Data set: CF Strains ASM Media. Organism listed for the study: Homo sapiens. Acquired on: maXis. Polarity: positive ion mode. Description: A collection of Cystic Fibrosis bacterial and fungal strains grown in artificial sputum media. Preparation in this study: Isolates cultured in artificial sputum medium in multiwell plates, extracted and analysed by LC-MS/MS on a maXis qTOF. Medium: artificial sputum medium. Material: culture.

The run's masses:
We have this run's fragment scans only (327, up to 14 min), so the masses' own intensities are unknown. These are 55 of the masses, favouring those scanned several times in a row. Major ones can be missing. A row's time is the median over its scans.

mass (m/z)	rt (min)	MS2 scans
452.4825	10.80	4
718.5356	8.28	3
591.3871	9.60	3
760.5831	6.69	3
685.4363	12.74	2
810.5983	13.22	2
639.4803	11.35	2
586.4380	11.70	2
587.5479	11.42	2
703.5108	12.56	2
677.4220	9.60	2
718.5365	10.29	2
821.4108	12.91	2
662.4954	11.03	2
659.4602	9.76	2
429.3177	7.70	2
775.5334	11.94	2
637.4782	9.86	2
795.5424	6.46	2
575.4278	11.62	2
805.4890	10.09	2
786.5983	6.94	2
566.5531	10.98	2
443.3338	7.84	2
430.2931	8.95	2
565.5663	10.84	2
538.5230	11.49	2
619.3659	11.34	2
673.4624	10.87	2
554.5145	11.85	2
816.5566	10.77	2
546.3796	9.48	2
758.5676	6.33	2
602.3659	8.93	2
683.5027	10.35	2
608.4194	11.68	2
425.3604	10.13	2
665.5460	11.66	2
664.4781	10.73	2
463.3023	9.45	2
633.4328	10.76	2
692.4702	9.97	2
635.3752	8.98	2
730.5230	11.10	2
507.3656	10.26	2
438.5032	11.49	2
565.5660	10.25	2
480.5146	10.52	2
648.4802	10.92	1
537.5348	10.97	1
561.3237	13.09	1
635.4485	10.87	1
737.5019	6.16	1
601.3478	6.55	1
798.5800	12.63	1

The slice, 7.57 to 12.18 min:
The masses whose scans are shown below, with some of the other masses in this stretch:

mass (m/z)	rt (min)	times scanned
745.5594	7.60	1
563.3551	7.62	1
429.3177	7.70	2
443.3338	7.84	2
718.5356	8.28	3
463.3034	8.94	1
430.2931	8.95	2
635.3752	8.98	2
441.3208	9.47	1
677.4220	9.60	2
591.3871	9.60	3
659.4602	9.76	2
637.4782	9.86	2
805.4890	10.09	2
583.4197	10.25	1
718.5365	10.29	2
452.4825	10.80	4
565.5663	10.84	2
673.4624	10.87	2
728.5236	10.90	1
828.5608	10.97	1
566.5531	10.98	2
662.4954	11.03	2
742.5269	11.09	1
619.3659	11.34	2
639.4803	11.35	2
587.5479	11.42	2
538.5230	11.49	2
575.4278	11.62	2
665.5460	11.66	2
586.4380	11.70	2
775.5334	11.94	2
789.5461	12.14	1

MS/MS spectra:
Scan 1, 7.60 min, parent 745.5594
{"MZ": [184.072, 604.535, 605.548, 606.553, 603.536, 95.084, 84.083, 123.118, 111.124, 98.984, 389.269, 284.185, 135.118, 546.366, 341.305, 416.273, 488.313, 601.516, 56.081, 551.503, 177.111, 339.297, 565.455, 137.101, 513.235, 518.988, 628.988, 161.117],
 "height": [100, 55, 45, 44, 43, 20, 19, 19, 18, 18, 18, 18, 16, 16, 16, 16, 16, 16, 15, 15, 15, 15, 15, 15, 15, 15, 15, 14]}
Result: By mass alone: 135.118 C10H15+, 123.118 C9H15+.

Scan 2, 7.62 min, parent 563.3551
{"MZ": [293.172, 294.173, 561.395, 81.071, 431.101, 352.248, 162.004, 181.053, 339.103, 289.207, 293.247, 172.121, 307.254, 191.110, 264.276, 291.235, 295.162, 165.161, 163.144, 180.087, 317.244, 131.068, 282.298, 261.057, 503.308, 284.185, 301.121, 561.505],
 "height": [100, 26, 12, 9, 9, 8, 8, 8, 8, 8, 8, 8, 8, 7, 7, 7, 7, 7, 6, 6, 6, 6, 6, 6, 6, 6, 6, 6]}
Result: Ion formula probably C30H52NaO8+. Estimated probability 0.71.
Annotated peaks:
  339.103: C14H20NaO8+
  317.244: C19H34NaO2+
  293.172: C15H26NaO4+
  261.057: C8H14NaO8+

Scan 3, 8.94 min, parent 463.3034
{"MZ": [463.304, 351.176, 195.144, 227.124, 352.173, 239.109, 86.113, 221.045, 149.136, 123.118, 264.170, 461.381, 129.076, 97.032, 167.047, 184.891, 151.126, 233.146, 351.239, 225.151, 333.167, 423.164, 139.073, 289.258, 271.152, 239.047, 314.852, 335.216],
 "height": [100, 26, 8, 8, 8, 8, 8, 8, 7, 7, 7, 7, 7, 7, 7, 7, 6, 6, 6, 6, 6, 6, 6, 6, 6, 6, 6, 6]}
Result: Ion formula probably C25H44NaO6+.

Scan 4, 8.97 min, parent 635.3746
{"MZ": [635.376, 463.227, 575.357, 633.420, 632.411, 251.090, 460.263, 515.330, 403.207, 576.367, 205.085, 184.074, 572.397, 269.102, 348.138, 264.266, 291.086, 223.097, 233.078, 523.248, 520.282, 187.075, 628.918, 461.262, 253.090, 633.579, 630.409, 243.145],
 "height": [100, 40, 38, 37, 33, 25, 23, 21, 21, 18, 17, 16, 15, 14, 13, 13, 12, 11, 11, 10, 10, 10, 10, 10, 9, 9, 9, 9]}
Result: Neutral losses: C2H4O2 to 575.357.

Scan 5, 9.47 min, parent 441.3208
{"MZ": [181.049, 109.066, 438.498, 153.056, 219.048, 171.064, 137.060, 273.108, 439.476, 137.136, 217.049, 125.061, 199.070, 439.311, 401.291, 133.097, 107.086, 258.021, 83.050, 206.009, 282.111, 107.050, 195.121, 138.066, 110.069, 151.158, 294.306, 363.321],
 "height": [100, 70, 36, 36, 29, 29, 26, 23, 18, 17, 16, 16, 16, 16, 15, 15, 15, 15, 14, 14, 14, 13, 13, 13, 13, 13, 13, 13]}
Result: By mass alone: 125.061 C7H9O2+, 109.066 C7H9O+, 107.086 C8H11+.

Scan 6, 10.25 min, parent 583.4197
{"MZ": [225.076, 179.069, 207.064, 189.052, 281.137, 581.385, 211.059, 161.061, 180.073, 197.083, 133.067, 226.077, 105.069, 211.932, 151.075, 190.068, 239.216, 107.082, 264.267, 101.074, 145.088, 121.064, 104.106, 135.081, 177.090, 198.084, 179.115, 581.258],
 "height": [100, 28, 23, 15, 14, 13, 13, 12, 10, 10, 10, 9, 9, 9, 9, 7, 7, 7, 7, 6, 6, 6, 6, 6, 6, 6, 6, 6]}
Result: By mass alone: 135.081 C9H11O+, 104.106 C5H14NO+.

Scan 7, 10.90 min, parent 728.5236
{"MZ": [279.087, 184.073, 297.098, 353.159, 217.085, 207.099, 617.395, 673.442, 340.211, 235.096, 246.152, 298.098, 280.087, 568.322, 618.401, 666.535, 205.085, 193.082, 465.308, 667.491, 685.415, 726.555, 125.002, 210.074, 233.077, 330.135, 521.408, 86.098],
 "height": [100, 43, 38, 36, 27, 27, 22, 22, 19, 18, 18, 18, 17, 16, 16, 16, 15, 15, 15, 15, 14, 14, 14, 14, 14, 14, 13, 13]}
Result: Ion formula probably C40H75NO8P+.

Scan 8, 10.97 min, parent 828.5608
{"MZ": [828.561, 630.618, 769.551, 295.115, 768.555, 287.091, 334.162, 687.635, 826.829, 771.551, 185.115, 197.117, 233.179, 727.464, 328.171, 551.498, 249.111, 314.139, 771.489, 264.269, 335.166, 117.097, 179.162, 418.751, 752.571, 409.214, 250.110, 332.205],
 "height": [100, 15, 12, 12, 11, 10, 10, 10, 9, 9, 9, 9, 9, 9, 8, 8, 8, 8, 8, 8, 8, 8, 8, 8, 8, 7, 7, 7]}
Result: Ion formula probably C41H83NO13P+. Estimated probability 0.57.
Annotated peaks:
  828.561: C41H83NO13P+ (precursor)
  335.166: C22H23O3+
  332.205: C16H30NO6+
  328.171: C23H22NO+
  314.139: C18H20NO4+
  295.115: C15H19O6+
  264.269: C18H34N+
  249.111: C14H17O4+
  197.117: C11H17O3+

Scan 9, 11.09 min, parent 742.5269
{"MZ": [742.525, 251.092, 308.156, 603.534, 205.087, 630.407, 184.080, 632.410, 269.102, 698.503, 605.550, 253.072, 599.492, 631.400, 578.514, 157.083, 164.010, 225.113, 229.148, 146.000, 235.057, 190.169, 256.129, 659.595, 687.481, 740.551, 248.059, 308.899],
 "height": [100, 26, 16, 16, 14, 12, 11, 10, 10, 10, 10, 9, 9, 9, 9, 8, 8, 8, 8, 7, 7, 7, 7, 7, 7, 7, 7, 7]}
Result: Not annotated.

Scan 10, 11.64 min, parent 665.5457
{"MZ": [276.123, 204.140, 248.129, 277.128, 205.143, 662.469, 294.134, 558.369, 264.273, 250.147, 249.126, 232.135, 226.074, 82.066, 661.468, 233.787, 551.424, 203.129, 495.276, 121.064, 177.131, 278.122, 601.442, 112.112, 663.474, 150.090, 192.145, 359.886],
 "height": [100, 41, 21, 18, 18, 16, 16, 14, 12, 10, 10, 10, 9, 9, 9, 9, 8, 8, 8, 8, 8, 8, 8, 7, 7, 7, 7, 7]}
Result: By mass alone: 112.112 C7H14N+, 82.066 C5H8N+.

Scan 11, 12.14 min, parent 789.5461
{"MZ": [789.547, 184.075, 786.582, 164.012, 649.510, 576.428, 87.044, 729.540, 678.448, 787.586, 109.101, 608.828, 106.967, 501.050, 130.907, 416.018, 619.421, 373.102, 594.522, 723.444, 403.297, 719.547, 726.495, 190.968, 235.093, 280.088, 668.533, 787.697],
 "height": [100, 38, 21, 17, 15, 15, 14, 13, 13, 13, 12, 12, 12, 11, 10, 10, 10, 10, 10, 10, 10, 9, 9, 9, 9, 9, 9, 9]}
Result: By mass alone: 109.101 C8H13+, 87.044 C4H7O2+.

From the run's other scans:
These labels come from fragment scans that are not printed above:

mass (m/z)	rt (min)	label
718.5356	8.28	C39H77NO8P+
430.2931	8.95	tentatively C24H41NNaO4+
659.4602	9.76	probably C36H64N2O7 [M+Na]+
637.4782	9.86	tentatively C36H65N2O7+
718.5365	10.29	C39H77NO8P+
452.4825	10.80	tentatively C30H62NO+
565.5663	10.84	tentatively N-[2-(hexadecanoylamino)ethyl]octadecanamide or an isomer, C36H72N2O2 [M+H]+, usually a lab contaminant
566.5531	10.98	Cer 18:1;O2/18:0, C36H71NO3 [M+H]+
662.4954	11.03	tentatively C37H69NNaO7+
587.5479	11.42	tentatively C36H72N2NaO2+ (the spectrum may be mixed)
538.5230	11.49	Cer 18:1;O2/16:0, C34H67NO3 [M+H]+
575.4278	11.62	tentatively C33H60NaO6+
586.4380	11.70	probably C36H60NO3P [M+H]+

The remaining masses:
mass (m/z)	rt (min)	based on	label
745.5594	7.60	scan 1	unassigned
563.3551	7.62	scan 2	tentatively C30H52NaO8+
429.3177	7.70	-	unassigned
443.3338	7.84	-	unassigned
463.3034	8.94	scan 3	tentatively C25H44NaO6+
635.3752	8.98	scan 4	unassigned
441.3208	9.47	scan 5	unassigned
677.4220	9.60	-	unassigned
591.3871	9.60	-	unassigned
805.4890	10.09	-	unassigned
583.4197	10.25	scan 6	unassigned
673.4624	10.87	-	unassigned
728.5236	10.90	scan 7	tentatively C40H75NO8P+
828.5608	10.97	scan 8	tentatively C41H83NO13P+
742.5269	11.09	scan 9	unassigned
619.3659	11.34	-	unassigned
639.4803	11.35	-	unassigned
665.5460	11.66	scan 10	unassigned
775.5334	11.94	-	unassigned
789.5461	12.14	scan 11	unassigned